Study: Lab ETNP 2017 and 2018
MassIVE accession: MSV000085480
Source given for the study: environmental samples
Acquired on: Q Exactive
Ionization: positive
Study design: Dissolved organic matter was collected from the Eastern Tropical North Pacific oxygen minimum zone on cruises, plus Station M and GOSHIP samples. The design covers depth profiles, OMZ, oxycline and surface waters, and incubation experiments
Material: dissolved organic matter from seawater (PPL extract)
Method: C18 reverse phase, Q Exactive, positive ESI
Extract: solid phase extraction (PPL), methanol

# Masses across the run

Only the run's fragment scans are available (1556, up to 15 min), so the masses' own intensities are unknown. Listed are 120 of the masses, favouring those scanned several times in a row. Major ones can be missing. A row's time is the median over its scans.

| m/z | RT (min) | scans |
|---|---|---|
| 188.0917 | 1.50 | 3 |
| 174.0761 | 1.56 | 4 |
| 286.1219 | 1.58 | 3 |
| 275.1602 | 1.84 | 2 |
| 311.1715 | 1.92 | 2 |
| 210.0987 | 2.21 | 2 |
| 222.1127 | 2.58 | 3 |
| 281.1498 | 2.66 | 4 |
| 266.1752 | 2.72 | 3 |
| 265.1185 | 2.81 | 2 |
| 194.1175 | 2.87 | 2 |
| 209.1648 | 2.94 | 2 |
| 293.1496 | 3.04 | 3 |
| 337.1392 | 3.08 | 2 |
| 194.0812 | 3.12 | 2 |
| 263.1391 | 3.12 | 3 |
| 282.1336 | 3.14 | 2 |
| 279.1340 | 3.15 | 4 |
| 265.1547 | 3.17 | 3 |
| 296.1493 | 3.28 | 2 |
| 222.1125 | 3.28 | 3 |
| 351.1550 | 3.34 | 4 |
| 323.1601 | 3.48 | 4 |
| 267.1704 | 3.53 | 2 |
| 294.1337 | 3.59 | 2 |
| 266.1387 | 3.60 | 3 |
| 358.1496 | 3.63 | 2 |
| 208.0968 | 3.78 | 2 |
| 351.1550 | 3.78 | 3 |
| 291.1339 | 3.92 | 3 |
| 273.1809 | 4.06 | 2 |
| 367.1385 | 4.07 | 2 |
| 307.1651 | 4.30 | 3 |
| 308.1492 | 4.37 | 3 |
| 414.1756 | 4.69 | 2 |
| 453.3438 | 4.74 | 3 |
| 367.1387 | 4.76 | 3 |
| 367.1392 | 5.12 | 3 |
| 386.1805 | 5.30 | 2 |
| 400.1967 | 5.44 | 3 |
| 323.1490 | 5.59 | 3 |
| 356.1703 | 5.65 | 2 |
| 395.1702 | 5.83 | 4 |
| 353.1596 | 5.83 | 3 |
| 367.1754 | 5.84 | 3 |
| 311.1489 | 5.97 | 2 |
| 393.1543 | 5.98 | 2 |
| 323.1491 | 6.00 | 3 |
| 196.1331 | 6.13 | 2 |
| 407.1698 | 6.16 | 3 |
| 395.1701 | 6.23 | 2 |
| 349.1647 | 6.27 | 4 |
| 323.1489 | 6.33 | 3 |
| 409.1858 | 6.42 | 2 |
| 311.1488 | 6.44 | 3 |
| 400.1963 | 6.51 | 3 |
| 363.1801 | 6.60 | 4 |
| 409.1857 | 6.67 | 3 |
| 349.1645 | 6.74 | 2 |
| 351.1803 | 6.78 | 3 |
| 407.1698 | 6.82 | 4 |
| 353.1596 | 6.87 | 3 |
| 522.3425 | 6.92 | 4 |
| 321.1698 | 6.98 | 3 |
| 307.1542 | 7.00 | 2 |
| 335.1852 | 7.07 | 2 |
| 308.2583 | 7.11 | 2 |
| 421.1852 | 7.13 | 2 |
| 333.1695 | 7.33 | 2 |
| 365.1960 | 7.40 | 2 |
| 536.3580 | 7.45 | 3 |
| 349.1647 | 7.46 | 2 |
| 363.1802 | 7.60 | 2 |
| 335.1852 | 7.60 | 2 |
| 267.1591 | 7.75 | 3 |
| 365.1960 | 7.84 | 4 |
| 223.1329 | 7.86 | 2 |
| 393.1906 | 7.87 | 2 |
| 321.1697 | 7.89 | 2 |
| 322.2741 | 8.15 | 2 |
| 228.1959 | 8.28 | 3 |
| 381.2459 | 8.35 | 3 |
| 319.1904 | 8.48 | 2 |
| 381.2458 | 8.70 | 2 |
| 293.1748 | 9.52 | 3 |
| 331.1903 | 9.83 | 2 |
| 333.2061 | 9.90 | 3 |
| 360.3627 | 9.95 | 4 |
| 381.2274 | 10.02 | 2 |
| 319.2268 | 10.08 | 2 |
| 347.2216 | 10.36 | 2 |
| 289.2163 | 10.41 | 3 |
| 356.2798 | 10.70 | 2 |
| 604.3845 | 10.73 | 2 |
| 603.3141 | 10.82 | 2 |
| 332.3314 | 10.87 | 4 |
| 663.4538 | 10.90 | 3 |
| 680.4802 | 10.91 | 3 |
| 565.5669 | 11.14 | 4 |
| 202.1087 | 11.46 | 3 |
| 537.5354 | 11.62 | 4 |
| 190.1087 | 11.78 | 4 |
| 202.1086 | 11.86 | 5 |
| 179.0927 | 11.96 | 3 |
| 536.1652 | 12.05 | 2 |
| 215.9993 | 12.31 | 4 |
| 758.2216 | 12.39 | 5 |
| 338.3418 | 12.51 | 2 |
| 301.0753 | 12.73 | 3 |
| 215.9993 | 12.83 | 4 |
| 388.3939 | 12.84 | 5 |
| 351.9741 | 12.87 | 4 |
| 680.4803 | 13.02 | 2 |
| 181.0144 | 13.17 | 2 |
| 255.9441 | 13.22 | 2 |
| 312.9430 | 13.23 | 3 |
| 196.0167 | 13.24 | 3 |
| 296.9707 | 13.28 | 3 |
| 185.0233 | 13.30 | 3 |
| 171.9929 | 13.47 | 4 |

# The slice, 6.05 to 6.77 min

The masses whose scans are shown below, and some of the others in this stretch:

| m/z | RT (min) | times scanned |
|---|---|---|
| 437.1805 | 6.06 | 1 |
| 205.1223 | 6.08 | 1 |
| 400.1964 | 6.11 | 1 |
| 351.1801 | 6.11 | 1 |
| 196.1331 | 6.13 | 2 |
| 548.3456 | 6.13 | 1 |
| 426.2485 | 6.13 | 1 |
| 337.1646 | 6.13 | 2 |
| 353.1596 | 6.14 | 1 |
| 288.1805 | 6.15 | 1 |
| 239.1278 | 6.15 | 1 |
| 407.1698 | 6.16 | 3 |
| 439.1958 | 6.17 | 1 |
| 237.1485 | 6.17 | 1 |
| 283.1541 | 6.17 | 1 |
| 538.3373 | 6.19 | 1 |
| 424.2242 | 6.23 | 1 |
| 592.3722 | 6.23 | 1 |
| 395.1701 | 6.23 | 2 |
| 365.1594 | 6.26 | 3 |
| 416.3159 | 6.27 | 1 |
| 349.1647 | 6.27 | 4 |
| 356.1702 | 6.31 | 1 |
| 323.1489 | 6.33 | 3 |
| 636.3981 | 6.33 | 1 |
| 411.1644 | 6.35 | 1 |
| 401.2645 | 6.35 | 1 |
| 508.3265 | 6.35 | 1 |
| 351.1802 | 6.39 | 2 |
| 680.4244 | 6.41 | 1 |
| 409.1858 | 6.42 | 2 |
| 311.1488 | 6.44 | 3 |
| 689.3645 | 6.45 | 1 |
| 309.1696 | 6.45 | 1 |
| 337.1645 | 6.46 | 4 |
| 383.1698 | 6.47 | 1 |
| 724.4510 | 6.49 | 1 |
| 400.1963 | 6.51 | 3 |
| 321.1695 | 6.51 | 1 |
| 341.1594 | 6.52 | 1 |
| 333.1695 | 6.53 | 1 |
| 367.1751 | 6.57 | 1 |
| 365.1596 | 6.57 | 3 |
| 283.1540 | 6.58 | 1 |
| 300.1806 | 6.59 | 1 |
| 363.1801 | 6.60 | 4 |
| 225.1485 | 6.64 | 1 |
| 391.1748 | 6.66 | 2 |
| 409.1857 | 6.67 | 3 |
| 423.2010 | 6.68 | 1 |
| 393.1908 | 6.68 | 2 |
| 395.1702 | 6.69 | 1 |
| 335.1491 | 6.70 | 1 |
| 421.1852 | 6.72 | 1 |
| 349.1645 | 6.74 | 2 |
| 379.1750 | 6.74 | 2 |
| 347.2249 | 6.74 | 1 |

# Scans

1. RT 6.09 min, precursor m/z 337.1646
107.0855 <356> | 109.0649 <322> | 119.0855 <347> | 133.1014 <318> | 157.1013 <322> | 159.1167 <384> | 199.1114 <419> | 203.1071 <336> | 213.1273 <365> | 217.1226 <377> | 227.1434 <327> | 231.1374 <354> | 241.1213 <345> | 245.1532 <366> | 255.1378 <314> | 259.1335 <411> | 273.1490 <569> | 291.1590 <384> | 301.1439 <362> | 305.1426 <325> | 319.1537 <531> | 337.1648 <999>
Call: The ion is C18H25O6+.
Peak formulas, by exact mass:
337.1648 precursor
319.1537 C18H23O5+ (loss of H2O)
301.1439 C18H21O4+ (loss of 2 H2O)
291.1590 C17H23O4+ (loss of CH2O2)
273.1490 C17H21O3+ (loss of CH2O2 + H2O)
259.1335 C16H19O3+ (loss of C2H6O3)
255.1378 C17H19O2+
245.1532 C16H21O2+ (loss of C2H4O4)
231.1374 C15H19O2+
227.1434 C16H19O+
217.1226 C14H17O2+
213.1273 C15H17O+
203.1071 C13H15O2+
199.1114 C14H15O+
159.1167 C12H15+
157.1013 C12H13+
133.1014 C10H13+
119.0855 C9H11+
109.0649 C7H9O+
107.0855 C8H11+

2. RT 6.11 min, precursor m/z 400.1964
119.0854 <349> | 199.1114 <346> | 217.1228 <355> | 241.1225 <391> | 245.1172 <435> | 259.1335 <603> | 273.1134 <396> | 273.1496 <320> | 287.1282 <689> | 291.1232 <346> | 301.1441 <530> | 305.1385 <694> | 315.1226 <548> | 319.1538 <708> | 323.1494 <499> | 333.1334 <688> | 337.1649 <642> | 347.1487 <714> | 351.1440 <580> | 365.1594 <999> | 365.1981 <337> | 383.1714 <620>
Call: C19H30NO8+; most likely C19H26O8 as [M+NH4]+. No structure assigned.
Peak formulas, by exact mass:
383.1714 C19H27O8+ (loss of NH3)
365.1594 C19H25O7+ (loss of H2O + NH3)
351.1440 C18H23O7+
347.1487 C19H23O6+ (loss of 2 H2O + NH3)
337.1649 C18H25O6+ (loss of CH5NO2)
333.1334 C18H21O6+
323.1494 C17H23O6+ (loss of C2H7NO2)
319.1538 C18H23O5+
315.1226 C18H19O5+
305.1385 C17H21O5+
301.1441 C18H21O4+
291.1232 C16H19O5+
287.1282 C17H19O4+
273.1496 C17H21O3+
259.1335 C16H19O3+
241.1225 C16H17O2+
217.1228 C14H17O2+
199.1114 C14H15O+
119.0854 C9H11+

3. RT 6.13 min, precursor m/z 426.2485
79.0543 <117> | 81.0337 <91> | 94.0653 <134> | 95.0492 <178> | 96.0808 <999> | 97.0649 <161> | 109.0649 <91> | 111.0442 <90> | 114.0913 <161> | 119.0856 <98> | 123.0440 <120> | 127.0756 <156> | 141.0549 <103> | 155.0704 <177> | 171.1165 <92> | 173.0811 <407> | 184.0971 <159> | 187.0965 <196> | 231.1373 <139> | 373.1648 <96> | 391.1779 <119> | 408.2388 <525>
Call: Best ion formula, uncertain: C22H36NO7+.
Peak formulas, by exact mass:
408.2388 C22H34NO6+ (loss of H2O)
231.1373 C15H19O2+
187.0965 C9H15O4+
184.0971 C9H14NO3+
173.0811 C8H13O4+
171.1165 C13H15+
155.0704 C8H11O3+
141.0549 C7H9O3+
127.0756 C7H11O2+
123.0440 C7H7O2+
119.0856 C9H11+
114.0913 C6H12NO+
111.0442 C6H7O2+
109.0649 C7H9O+
97.0649 C6H9O+
96.0808 C6H10N+
95.0492 C6H7O+
94.0653 C6H8N+
81.0337 C5H5O+
79.0543 C6H7+

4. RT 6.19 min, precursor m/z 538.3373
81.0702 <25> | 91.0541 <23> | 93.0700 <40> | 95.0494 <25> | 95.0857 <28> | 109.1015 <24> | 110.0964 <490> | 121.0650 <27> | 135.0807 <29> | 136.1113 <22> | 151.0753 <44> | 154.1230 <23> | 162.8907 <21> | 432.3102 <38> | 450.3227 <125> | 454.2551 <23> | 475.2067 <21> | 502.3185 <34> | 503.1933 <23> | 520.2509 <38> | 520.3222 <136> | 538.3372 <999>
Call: [M+H]+ of C29H47NO8; a weak lead is Sabadine, CC(=O)OC1CCC2(C)C(CCC3C2CC2(O)C4CN5CC(C)CCC5C(C)(O)C4(O)C(O)CC32O)C1O or something close to it.
Chance of each structure for C29H47NO8 [M+H]+:
Sabadine, CC(=O)OC1CCC2(C)C(CCC3C2CC2(O)C4CN5CC(C)CCC5C(C)(O)C4(O)C(O)CC32O)C1O (0.34)
none of these (0.66)
Peak formulas, by exact mass:
538.3372 precursor
450.3227 C26H44NO5+ (loss of C3H4O3)
432.3102 C26H42NO4+
154.1230 C9H16NO+
151.0753 C9H11O2+
136.1113 C9H14N+
135.0807 C9H11O+
121.0650 C8H9O+
110.0964 C7H12N+
109.1015 C8H13+
95.0857 C7H11+
95.0494 C6H7O+
93.0700 C7H9+
91.0541 C7H7+
81.0702 C6H9+

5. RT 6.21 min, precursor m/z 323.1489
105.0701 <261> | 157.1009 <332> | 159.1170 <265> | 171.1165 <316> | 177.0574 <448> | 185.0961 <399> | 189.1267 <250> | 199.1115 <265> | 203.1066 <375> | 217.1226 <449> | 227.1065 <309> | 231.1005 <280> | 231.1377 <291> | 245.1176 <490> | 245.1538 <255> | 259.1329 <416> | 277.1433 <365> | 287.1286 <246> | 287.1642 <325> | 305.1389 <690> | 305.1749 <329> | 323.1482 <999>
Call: C17H23O6+; most likely C17H22O6 as [M+H]+. No structure assigned.
Peak formulas, by exact mass:
323.1482 precursor
305.1389 C17H21O5+ (loss of H2O)
287.1286 C17H19O4+ (loss of 2 H2O)
277.1433 C16H21O4+ (loss of CH2O2)
259.1329 C16H19O3+ (loss of CH2O2 + H2O)
245.1538 C16H21O2+ (loss of CH2O4)
245.1176 C15H17O3+ (loss of C2H6O3)
231.1377 C15H19O2+ (loss of C2H4O4)
227.1065 C15H15O2+
217.1226 C14H17O2+
203.1066 C13H15O2+
199.1115 C14H15O+
189.1267 C13H17O+
185.0961 C13H13O+
171.1165 C13H15+
159.1170 C12H15+
157.1009 C12H13+
105.0701 C8H9+

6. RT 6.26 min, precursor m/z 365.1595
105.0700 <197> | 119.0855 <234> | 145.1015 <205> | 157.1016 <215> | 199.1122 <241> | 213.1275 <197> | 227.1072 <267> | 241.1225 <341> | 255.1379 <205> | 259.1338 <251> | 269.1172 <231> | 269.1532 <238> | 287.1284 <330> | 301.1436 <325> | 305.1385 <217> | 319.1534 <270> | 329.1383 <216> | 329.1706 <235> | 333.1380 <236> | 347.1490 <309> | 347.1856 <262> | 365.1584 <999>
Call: C19H25O7+; most likely C19H24O7 as [M+H]+. No structure assigned.
Peak formulas, by exact mass:
365.1584 precursor
347.1490 C19H23O6+ (loss of H2O)
329.1383 C19H21O5+ (loss of 2 H2O)
319.1534 C18H23O5+ (loss of CH2O2)
305.1385 C17H21O5+ (loss of C2H4O2)
301.1436 C18H21O4+ (loss of CH2O2 + H2O)
287.1284 C17H19O4+ (loss of C2H6O3)
269.1532 C18H21O2+ (loss of CH4O5)
269.1172 C17H17O3+
259.1338 C16H19O3+
255.1379 C17H19O2+
241.1225 C16H17O2+
227.1072 C15H15O2+
213.1275 C15H17O+
199.1122 C14H15O+
157.1016 C12H13+
145.1015 C11H13+
119.0855 C9H11+
105.0700 C8H9+

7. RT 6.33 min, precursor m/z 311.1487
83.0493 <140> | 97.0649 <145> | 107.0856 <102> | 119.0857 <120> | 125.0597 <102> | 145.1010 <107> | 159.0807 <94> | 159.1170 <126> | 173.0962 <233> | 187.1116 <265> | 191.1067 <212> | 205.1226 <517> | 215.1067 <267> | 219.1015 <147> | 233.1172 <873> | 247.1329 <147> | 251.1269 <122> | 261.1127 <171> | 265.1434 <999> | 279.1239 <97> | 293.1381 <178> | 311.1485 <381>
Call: Level 3: related to the [M+H]+ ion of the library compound, COC(=O)C1=CC(O)C23OOC1CC2(C)CCC3C(C)C, with +O -H2 (+13.9793 Da). Ion C16H23O6+, neutral C16H22O6. The formula is firmer than the structure.
Peak formulas, by exact mass:
311.1485 precursor
293.1381 C16H21O5+ (loss of H2O)
279.1239 C15H19O5+ (loss of CH4O)
265.1434 C15H21O4+ (loss of CH2O2)
261.1127 C15H17O4+
247.1329 C15H19O3+ (loss of CH2O2 + H2O)
233.1172 C14H17O3+ (loss of C2H6O3)
219.1015 C13H15O3+ (loss of C3H8O3)
215.1067 C14H15O2+
205.1226 C13H17O2+
191.1067 C12H15O2+
187.1116 C13H15O+
173.0962 C12H13O+
159.1170 C12H15+
159.0807 C11H11O+
145.1010 C11H13+
119.0857 C9H11+
107.0856 C8H11+
97.0649 C6H9O+
83.0493 C5H7O+

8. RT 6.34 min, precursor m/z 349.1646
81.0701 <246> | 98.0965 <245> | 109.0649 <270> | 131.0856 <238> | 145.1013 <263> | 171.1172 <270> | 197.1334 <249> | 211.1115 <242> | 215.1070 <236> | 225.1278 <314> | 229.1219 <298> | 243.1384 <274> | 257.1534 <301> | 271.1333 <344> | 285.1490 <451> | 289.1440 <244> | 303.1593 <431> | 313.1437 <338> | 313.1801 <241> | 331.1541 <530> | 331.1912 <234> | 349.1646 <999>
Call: The ion is C19H25O6+.
Peak formulas, by exact mass:
349.1646 precursor
331.1541 C19H23O5+ (loss of H2O)
313.1437 C19H21O4+ (loss of 2 H2O)
303.1593 C18H23O4+ (loss of CH2O2)
289.1440 C17H21O4+ (loss of C2H4O2)
285.1490 C18H21O3+ (loss of CH2O2 + H2O)
271.1333 C17H19O3+ (loss of C2H6O3)
257.1534 C17H21O2+ (loss of C2H4O4)
243.1384 C16H19O2+
229.1219 C15H17O2+
225.1278 C16H17O+
215.1070 C14H15O2+
211.1115 C15H15O+
197.1334 C15H17+
171.1172 C13H15+
145.1013 C11H13+
131.0856 C10H11+
109.0649 C7H9O+
81.0701 C6H9+

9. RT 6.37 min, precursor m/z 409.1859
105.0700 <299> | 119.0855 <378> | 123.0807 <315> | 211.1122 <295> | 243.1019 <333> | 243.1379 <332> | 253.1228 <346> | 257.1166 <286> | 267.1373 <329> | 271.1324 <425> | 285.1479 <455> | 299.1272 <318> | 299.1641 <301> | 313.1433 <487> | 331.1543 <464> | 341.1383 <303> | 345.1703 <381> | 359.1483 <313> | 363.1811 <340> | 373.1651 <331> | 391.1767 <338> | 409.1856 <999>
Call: C21H29O8+; most likely C21H28O8 as [M+H]+. No structure assigned. Likely class: Prenol lipids.
Peak formulas, by exact mass:
409.1856 precursor
373.1651 C21H25O6+ (loss of 2 H2O)
363.1811 C20H27O6+ (loss of CH2O2)
359.1483 C20H23O6+
345.1703 C20H25O5+ (loss of CH2O2 + H2O)
341.1383 C20H21O5+
331.1543 C19H23O5+ (loss of C2H6O3)
313.1433 C19H21O4+
299.1641 C19H23O3+
299.1272 C18H19O4+
285.1479 C18H21O3+
271.1324 C17H19O3+
267.1373 C18H19O2+
257.1166 C16H17O3+
243.1379 C16H19O2+
243.1019 C15H15O3+
211.1122 C15H15O+
123.0807 C8H11O+
119.0855 C9H11+
105.0700 C8H9+

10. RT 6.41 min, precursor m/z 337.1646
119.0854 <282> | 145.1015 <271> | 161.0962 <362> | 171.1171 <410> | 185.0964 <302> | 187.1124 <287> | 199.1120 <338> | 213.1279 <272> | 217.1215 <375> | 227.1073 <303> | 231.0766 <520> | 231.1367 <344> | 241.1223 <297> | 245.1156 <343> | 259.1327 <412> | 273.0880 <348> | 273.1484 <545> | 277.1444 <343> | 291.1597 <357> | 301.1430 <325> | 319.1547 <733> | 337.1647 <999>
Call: C18H25O6+; most likely C18H24O6 as [M+H]+. No structure assigned.
Peak formulas, by exact mass:
337.1647 precursor
319.1547 C18H23O5+ (loss of H2O)
301.1430 C18H21O4+ (loss of 2 H2O)
291.1597 C17H23O4+ (loss of CH2O2)
277.1444 C16H21O4+ (loss of C2H4O2)
273.1484 C17H21O3+ (loss of CH2O2 + H2O)
259.1327 C16H19O3+ (loss of C2H6O3)
241.1223 C16H17O2+
227.1073 C15H15O2+
217.1215 C14H17O2+
213.1279 C15H17O+
199.1120 C14H15O+
187.1124 C13H15O+
185.0964 C13H13O+
171.1171 C13H15+
161.0962 C11H13O+
145.1015 C11H13+
119.0854 C9H11+

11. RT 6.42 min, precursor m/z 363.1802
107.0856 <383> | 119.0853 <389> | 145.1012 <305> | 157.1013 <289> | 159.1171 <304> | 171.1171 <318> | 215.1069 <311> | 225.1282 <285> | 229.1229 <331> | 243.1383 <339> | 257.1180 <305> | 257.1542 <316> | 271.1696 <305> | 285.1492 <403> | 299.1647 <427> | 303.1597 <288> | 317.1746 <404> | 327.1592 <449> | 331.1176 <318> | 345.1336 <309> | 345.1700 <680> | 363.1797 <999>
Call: The ion is C20H27O6+.
Peak formulas, by exact mass:
363.1797 precursor
345.1700 C20H25O5+ (loss of H2O)
327.1592 C20H23O4+ (loss of 2 H2O)
317.1746 C19H25O4+ (loss of CH2O2)
303.1597 C18H23O4+ (loss of C2H4O2)
299.1647 C19H23O3+ (loss of CH2O2 + H2O)
285.1492 C18H21O3+ (loss of C2H6O3)
271.1696 C18H23O2+ (loss of C2H4O4)
257.1542 C17H21O2+
257.1180 C16H17O3+
243.1383 C16H19O2+
229.1229 C15H17O2+
225.1282 C16H17O+
215.1069 C14H15O2+
171.1171 C13H15+
159.1171 C12H15+
157.1013 C12H13+
145.1012 C11H13+
119.0853 C9H11+
107.0856 C8H11+

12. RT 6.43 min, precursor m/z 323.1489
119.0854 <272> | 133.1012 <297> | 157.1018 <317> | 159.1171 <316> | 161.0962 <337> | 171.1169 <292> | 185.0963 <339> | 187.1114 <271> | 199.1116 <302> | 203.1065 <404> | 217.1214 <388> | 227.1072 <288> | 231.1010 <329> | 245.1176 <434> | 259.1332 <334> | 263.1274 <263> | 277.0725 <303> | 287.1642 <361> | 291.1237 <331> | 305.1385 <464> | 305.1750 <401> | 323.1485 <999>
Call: The ion is C17H23O6+.
Peak formulas, by exact mass:
323.1485 precursor
305.1385 C17H21O5+ (loss of H2O)
291.1237 C16H19O5+ (loss of CH4O)
263.1274 C15H19O4+ (loss of C2H4O2)
259.1332 C16H19O3+ (loss of CH2O2 + H2O)
245.1176 C15H17O3+ (loss of C2H6O3)
231.1010 C14H15O3+ (loss of C3H8O3)
227.1072 C15H15O2+
203.1065 C13H15O2+
199.1116 C14H15O+
187.1114 C13H15O+
185.0963 C13H13O+
171.1169 C13H15+
161.0962 C11H13O+
159.1171 C12H15+
157.1018 C12H13+
133.1012 C10H13+
119.0854 C9H11+

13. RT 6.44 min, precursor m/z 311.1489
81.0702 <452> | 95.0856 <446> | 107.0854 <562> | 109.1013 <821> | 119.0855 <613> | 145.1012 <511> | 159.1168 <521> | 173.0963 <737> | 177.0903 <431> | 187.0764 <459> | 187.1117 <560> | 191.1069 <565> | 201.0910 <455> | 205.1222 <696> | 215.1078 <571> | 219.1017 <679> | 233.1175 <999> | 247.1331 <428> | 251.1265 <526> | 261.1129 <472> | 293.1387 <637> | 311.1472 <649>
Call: C16H23O6+; most likely C16H22O6 as [M+H]+. No structure assigned.
Peak formulas, by exact mass:
311.1472 precursor
293.1387 C16H21O5+ (loss of H2O)
261.1129 C15H17O4+
247.1331 C15H19O3+ (loss of CH2O2 + H2O)
233.1175 C14H17O3+ (loss of C2H6O3)
219.1017 C13H15O3+ (loss of C3H8O3)
215.1078 C14H15O2+
205.1222 C13H17O2+
201.0910 C13H13O2+
191.1069 C12H15O2+
187.1117 C13H15O+
177.0903 C11H13O2+
173.0963 C12H13O+
159.1168 C12H15+
145.1012 C11H13+
119.0855 C9H11+
109.1013 C8H13+
107.0854 C8H11+
95.0856 C7H11+
81.0702 C6H9+

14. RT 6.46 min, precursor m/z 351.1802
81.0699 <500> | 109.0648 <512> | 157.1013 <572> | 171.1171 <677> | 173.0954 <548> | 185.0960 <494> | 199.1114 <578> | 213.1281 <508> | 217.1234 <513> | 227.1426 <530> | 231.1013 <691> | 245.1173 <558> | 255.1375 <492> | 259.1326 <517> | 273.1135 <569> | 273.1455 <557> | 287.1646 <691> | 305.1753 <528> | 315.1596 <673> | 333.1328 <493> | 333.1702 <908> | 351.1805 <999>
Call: C19H27O6+; most likely C19H26O6 as [M+H]+. No structure assigned.
Peak formulas, by exact mass:
351.1805 precursor
333.1702 C19H25O5+ (loss of H2O)
315.1596 C19H23O4+ (loss of 2 H2O)
305.1753 C18H25O4+ (loss of CH2O2)
287.1646 C18H23O3+ (loss of CH2O2 + H2O)
259.1326 C16H19O3+ (loss of C3H8O3)
255.1375 C17H19O2+
245.1173 C15H17O3+
231.1013 C14H15O3+
227.1426 C16H19O+
217.1234 C14H17O2+
213.1281 C15H17O+
199.1114 C14H15O+
185.0960 C13H13O+
173.0954 C12H13O+
171.1171 C13H15+
157.1013 C12H13+
109.0648 C7H9O+
81.0699 C6H9+

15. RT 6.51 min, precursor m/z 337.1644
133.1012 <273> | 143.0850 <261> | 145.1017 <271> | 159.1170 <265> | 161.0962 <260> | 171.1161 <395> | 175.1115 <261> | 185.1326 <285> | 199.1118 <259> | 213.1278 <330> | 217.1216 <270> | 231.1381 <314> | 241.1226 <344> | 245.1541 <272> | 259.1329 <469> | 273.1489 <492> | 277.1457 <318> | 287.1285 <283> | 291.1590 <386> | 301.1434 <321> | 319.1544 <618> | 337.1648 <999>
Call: The ion is C18H25O6+.
Peak formulas, by exact mass:
337.1648 precursor
319.1544 C18H23O5+ (loss of H2O)
301.1434 C18H21O4+ (loss of 2 H2O)
291.1590 C17H23O4+ (loss of CH2O2)
287.1285 C17H19O4+
273.1489 C17H21O3+ (loss of CH2O2 + H2O)
259.1329 C16H19O3+ (loss of C2H6O3)
245.1541 C16H21O2+ (loss of C2H4O4)
241.1226 C16H17O2+
231.1381 C15H19O2+
217.1216 C14H17O2+
213.1278 C15H17O+
199.1118 C14H15O+
185.1326 C14H17+
175.1115 C12H15O+
171.1161 C13H15+
161.0962 C11H13O+
159.1170 C12H15+
145.1017 C11H13+
143.0850 C11H11+
133.1012 C10H13+

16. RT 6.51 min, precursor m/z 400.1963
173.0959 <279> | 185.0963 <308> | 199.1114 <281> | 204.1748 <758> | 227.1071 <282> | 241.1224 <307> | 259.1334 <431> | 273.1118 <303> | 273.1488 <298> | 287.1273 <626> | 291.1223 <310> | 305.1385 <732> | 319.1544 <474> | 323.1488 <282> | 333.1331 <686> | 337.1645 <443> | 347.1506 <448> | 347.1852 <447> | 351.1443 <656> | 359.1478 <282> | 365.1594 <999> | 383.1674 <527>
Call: The ion is C19H30NO8+.
Peak formulas, by exact mass:
365.1594 C19H25O7+ (loss of H2O + NH3)
351.1443 C18H23O7+
337.1645 C18H25O6+ (loss of CH5NO2)
333.1331 C18H21O6+
323.1488 C17H23O6+ (loss of C2H7NO2)
319.1544 C18H23O5+
305.1385 C17H21O5+
291.1223 C16H19O5+
287.1273 C17H19O4+
273.1488 C17H21O3+
273.1118 C16H17O4+
259.1334 C16H19O3+
241.1224 C16H17O2+
204.1748 C14H22N+
199.1114 C14H15O+
185.0963 C13H13O+
173.0959 C12H13O+

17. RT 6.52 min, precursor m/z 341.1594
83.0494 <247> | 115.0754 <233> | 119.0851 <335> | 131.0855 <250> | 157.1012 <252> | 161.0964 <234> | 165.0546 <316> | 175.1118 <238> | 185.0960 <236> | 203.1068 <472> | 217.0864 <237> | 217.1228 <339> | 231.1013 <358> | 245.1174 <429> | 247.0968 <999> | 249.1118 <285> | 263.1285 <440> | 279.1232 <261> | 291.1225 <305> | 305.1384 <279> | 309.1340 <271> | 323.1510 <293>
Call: C17H25O7+; most likely C17H24O7 as [M+H]+. No structure assigned.
Peak formulas, by exact mass:
309.1340 C16H21O6+ (loss of CH4O)
305.1384 C17H21O5+ (loss of 2 H2O)
291.1225 C16H19O5+
279.1232 C15H19O5+ (loss of C2H6O2)
263.1285 C15H19O4+ (loss of C2H6O3)
249.1118 C14H17O4+ (loss of C3H8O3)
247.0968 C14H15O4+
245.1174 C15H17O3+
231.1013 C14H15O3+
217.1228 C14H17O2+
203.1068 C13H15O2+
185.0960 C13H13O+
175.1118 C12H15O+
165.0546 C9H9O3+
161.0964 C11H13O+
157.1012 C12H13+
131.0855 C10H11+
119.0851 C9H11+
115.0754 C6H11O2+
83.0494 C5H7O+

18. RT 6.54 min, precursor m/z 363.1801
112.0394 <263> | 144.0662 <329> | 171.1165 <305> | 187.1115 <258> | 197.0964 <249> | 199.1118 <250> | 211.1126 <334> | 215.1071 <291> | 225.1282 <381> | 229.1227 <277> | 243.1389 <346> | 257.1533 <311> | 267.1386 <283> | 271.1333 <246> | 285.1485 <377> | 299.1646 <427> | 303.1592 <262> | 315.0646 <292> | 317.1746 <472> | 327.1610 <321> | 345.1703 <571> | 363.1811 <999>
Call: C20H27O6+; most likely C20H26O6 as [M+H]+. No structure assigned.
Peak formulas, by exact mass:
363.1811 precursor
345.1703 C20H25O5+ (loss of H2O)
317.1746 C19H25O4+ (loss of CH2O2)
303.1592 C18H23O4+ (loss of C2H4O2)
299.1646 C19H23O3+ (loss of CH2O2 + H2O)
285.1485 C18H21O3+ (loss of C2H6O3)
271.1333 C17H19O3+ (loss of C3H8O3)
267.1386 C18H19O2+
257.1533 C17H21O2+
243.1389 C16H19O2+
229.1227 C15H17O2+
225.1282 C16H17O+
215.1071 C14H15O2+
211.1126 C15H15O+
199.1118 C14H15O+
197.0964 C14H13O+
187.1115 C13H15O+
171.1165 C13H15+

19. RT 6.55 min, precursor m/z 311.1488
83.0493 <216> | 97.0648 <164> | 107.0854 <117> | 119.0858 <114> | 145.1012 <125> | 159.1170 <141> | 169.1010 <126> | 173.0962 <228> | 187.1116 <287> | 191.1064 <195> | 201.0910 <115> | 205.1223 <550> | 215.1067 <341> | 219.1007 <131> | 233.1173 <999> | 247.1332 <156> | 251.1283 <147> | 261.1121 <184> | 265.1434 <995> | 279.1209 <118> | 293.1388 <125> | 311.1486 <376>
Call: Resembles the [M+H]+ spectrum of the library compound (COC(=O)C1=CC(O)C23OOC1CC2(C)CCC3C(C)C, m/z 297.1697); the precursor differs by +O -H2. That gives C16H22O6 ([M+H]+). Treat the relationship as a lead only.
Peak formulas, by exact mass:
311.1486 precursor
293.1388 C16H21O5+ (loss of H2O)
265.1434 C15H21O4+ (loss of CH2O2)
261.1121 C15H17O4+
247.1332 C15H19O3+ (loss of CH2O2 + H2O)
233.1173 C14H17O3+ (loss of C2H6O3)
215.1067 C14H15O2+
205.1223 C13H17O2+
201.0910 C13H13O2+
191.1064 C12H15O2+
187.1116 C13H15O+
173.0962 C12H13O+
159.1170 C12H15+
145.1012 C11H13+
119.0858 C9H11+
107.0854 C8H11+
97.0648 C6H9O+
83.0493 C5H7O+

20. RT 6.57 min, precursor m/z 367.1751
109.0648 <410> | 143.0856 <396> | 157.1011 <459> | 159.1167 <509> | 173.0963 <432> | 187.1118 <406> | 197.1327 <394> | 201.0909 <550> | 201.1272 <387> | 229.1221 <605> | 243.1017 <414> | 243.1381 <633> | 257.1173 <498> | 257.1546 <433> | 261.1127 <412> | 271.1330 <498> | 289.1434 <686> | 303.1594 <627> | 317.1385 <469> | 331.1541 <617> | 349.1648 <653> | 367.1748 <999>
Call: The ion is C19H27O7+.
Peak formulas, by exact mass:
367.1748 precursor
349.1648 C19H25O6+ (loss of H2O)
331.1541 C19H23O5+ (loss of 2 H2O)
317.1385 C18H21O5+
303.1594 C18H23O4+ (loss of CH2O2 + H2O)
289.1434 C17H21O4+ (loss of C2H6O3)
271.1330 C17H19O3+
261.1127 C15H17O4+
257.1546 C17H21O2+
257.1173 C16H17O3+
243.1381 C16H19O2+
229.1221 C15H17O2+
201.1272 C14H17O+
201.0909 C13H13O2+
197.1327 C15H17+
187.1118 C13H15O+
173.0963 C12H13O+
159.1167 C12H15+
157.1011 C12H13+
143.0856 C11H11+
109.0648 C7H9O+

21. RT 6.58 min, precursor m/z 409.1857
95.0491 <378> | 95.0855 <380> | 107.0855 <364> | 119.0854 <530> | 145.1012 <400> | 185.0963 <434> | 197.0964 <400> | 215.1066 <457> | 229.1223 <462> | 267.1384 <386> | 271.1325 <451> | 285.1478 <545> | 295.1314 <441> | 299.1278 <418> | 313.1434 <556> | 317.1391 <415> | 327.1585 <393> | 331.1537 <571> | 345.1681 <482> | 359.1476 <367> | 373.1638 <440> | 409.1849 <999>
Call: C21H29O8+; most likely C21H28O8 as [M+H]+. No structure assigned.
Peak formulas, by exact mass:
409.1849 precursor
373.1638 C21H25O6+ (loss of 2 H2O)
331.1537 C19H23O5+ (loss of C2H6O3)
327.1585 C20H23O4+
317.1391 C18H21O5+ (loss of C3H8O3)
313.1434 C19H21O4+
299.1278 C18H19O4+
285.1478 C18H21O3+
271.1325 C17H19O3+
267.1384 C18H19O2+
229.1223 C15H17O2+
215.1066 C14H15O2+
197.0964 C14H13O+
185.0963 C13H13O+
145.1012 C11H13+
119.0854 C9H11+
107.0855 C8H11+
95.0855 C7H11+
95.0491 C6H7O+

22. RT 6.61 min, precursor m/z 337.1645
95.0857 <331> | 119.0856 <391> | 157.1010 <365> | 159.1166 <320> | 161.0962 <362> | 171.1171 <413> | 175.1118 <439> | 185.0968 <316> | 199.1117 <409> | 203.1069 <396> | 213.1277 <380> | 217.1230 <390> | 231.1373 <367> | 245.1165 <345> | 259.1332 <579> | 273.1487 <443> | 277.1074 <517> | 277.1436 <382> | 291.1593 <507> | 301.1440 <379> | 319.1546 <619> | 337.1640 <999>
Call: C18H25O6+; most likely C18H24O6 as [M+H]+. No structure assigned.
Peak formulas, by exact mass:
337.1640 precursor
319.1546 C18H23O5+ (loss of H2O)
301.1440 C18H21O4+ (loss of 2 H2O)
291.1593 C17H23O4+ (loss of CH2O2)
277.1436 C16H21O4+ (loss of C2H4O2)
277.1074 C15H17O5+ (loss of C3H8O)
273.1487 C17H21O3+ (loss of CH2O2 + H2O)
259.1332 C16H19O3+ (loss of C2H6O3)
245.1165 C15H17O3+ (loss of C3H8O3)
231.1373 C15H19O2+
217.1230 C14H17O2+
213.1277 C15H17O+
203.1069 C13H15O2+
199.1117 C14H15O+
185.0968 C13H13O+
175.1118 C12H15O+
171.1171 C13H15+
161.0962 C11H13O+
159.1166 C12H15+
157.1010 C12H13+
119.0856 C9H11+
95.0857 C7H11+

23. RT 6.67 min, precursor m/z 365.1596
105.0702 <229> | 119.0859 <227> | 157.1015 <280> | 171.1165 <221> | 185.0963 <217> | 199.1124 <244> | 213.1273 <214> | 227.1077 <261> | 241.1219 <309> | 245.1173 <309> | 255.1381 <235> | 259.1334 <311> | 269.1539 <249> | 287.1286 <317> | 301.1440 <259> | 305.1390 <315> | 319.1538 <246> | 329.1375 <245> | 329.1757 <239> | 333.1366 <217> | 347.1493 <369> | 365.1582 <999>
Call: The ion is C19H25O7+.
Peak formulas, by exact mass:
365.1582 precursor
347.1493 C19H23O6+ (loss of H2O)
319.1538 C18H23O5+ (loss of CH2O2)
305.1390 C17H21O5+ (loss of C2H4O2)
301.1440 C18H21O4+ (loss of CH2O2 + H2O)
287.1286 C17H19O4+ (loss of C2H6O3)
269.1539 C18H21O2+ (loss of CH4O5)
259.1334 C16H19O3+
255.1381 C17H19O2+
245.1173 C15H17O3+
241.1219 C16H17O2+
227.1077 C15H15O2+
213.1273 C15H17O+
199.1124 C14H15O+
185.0963 C13H13O+
171.1165 C13H15+
157.1015 C12H13+
119.0859 C9H11+
105.0702 C8H9+

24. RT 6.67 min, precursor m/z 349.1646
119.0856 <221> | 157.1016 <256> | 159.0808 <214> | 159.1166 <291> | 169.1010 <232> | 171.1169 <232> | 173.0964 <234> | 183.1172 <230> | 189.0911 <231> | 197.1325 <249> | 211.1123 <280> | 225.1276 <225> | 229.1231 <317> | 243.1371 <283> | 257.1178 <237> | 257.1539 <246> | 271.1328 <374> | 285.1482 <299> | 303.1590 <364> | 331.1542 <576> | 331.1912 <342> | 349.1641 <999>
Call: The ion is C19H25O6+.
Peak formulas, by exact mass:
349.1641 precursor
331.1542 C19H23O5+ (loss of H2O)
303.1590 C18H23O4+ (loss of CH2O2)
285.1482 C18H21O3+ (loss of CH2O2 + H2O)
271.1328 C17H19O3+ (loss of C2H6O3)
257.1539 C17H21O2+ (loss of C2H4O4)
257.1178 C16H17O3+ (loss of C3H8O3)
229.1231 C15H17O2+
225.1276 C16H17O+
211.1123 C15H15O+
197.1325 C15H17+
189.0911 C12H13O2+
183.1172 C14H15+
173.0964 C12H13O+
171.1169 C13H15+
169.1010 C13H13+
159.1166 C12H15+
159.0808 C11H11O+
157.1016 C12H13+
119.0856 C9H11+

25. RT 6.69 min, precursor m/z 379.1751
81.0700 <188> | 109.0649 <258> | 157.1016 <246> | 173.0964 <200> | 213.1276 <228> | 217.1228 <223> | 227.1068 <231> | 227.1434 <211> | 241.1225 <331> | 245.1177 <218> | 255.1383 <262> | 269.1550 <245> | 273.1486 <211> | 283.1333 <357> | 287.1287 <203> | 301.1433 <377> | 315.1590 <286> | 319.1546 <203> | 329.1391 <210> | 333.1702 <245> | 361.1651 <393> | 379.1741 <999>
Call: C20H27O7+; most likely C20H26O7 as [M+H]+. No structure assigned.
Peak formulas, by exact mass:
379.1741 precursor
361.1651 C20H25O6+ (loss of H2O)
333.1702 C19H25O5+ (loss of CH2O2)
329.1391 C19H21O5+
319.1546 C18H23O5+ (loss of C2H4O2)
315.1590 C19H23O4+ (loss of CH2O2 + H2O)
301.1433 C18H21O4+ (loss of C2H6O3)
287.1287 C17H19O4+ (loss of C3H8O3)
283.1333 C18H19O3+
273.1486 C17H21O3+
255.1383 C17H19O2+
245.1177 C15H17O3+
241.1225 C16H17O2+
227.1434 C16H19O+
227.1068 C15H15O2+
217.1228 C14H17O2+
213.1276 C15H17O+
173.0964 C12H13O+
157.1016 C12H13+
109.0649 C7H9O+
81.0700 C6H9+

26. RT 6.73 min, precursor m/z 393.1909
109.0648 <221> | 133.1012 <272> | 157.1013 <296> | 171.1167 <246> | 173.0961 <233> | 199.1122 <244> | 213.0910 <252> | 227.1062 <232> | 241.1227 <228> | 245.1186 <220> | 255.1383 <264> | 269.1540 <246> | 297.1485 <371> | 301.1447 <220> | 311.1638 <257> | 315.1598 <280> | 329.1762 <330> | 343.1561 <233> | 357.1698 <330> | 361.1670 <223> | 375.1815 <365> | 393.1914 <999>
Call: C21H29O7+; most likely C21H28O7 as [M+H]+. No structure assigned.
Peak formulas, by exact mass:
393.1914 precursor
375.1815 C21H27O6+ (loss of H2O)
357.1698 C21H25O5+ (loss of 2 H2O)
315.1598 C19H23O4+ (loss of C2H6O3)
311.1638 C20H23O3+
297.1485 C19H21O3+
269.1540 C18H21O2+
255.1383 C17H19O2+
241.1227 C16H17O2+
227.1062 C15H15O2+
213.0910 C14H13O2+
199.1122 C14H15O+
173.0961 C12H13O+
171.1167 C13H15+
157.1013 C12H13+
133.1012 C10H13+
109.0648 C7H9O+

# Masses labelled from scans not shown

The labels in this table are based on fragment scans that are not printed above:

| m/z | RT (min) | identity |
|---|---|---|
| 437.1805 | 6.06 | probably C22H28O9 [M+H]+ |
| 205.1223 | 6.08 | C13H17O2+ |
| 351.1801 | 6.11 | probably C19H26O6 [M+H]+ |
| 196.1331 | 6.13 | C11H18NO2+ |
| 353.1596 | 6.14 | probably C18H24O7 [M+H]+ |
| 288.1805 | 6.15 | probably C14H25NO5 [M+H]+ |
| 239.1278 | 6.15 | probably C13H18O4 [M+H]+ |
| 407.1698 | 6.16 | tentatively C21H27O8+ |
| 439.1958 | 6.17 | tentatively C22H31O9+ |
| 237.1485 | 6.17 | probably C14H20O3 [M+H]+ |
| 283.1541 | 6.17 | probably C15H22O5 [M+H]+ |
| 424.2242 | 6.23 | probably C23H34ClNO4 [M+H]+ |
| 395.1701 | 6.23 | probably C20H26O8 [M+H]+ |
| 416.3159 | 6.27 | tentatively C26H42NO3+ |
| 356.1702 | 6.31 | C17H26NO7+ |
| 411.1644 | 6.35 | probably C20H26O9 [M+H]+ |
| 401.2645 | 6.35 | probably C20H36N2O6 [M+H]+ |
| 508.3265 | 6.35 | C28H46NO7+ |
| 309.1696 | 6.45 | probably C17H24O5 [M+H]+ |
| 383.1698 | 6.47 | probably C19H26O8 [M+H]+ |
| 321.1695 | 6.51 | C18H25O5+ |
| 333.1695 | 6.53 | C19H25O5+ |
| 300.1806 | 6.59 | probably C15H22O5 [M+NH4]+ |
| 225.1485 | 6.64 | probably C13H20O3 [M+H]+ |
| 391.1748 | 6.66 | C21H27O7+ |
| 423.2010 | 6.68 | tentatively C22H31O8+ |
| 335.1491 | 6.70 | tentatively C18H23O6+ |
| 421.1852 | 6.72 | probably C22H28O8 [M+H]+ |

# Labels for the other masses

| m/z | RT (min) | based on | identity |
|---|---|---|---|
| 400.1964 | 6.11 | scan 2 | probably C19H26O8 [M+NH4]+ |
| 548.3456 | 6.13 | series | probably a PEG-type polymer or detergent, in a series with steps of C2H4O |
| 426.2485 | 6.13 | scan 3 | tentatively C22H36NO7+ |
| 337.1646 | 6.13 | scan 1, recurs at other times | C18H25O6+ (perhaps background, or a peak's tail) |
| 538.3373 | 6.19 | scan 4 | tentatively Sabadine or an isomer, C29H47NO8 [M+H]+ |
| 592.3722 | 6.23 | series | probably a PEG-type polymer or detergent, in a series with steps of C2H4O |
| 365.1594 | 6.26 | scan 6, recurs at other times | probably C19H24O7 [M+H]+ (perhaps background, or a peak's tail) |
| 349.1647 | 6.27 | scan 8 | C19H25O6+ |
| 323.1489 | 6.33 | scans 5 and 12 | probably C17H22O6 [M+H]+ |
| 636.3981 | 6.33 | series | probably a PEG-type polymer or detergent, in a series with steps of C2H4O |
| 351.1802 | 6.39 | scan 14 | probably C19H26O6 [M+H]+ |
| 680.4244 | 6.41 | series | probably a PEG-type polymer or detergent, in a series with steps of C2H4O |
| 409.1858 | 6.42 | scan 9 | probably C21H28O8 [M+H]+ |
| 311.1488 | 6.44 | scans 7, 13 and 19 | probably C16H22O6 [M+H]+ |
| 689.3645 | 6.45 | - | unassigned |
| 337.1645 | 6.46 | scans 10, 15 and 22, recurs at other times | probably C18H24O6 [M+H]+ (perhaps background, or a peak's tail) |
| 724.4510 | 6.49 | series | probably a PEG-type polymer or detergent, in a series with steps of C2H4O |
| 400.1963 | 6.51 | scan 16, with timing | probably [M+NH4]+ of the molecule that gives 383.1698 (C19H26O8) |
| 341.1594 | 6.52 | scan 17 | probably C17H24O7 [M+H]+ |
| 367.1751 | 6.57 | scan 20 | C19H27O7+ |
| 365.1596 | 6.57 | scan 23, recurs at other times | C19H25O7+ (perhaps background, or a peak's tail) |
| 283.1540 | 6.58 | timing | probably [M+H]+ of the molecule that gives 300.1806 (C15H22O5) |
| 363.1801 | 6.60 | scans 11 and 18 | probably C20H26O6 [M+H]+ |
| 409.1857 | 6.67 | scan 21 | probably C21H28O8 [M+H]+ |
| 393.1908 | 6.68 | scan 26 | probably C21H28O7 [M+H]+ |
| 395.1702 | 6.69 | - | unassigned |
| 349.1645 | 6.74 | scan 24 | C19H25O6+ |
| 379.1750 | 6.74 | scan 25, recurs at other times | probably C20H26O7 [M+H]+ (perhaps background, or a peak's tail) |
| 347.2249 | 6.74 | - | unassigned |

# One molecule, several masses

- At 6.47 min, 2 masses probably come from one molecule, C19H26O8: 383.1698 [M+H]+ and 400.1963 [M+NH4]+.
- At 6.59 min, 2 masses probably come from one molecule, C15H22O5: 300.1806 [M+NH4]+ and 283.1540 [M+H]+.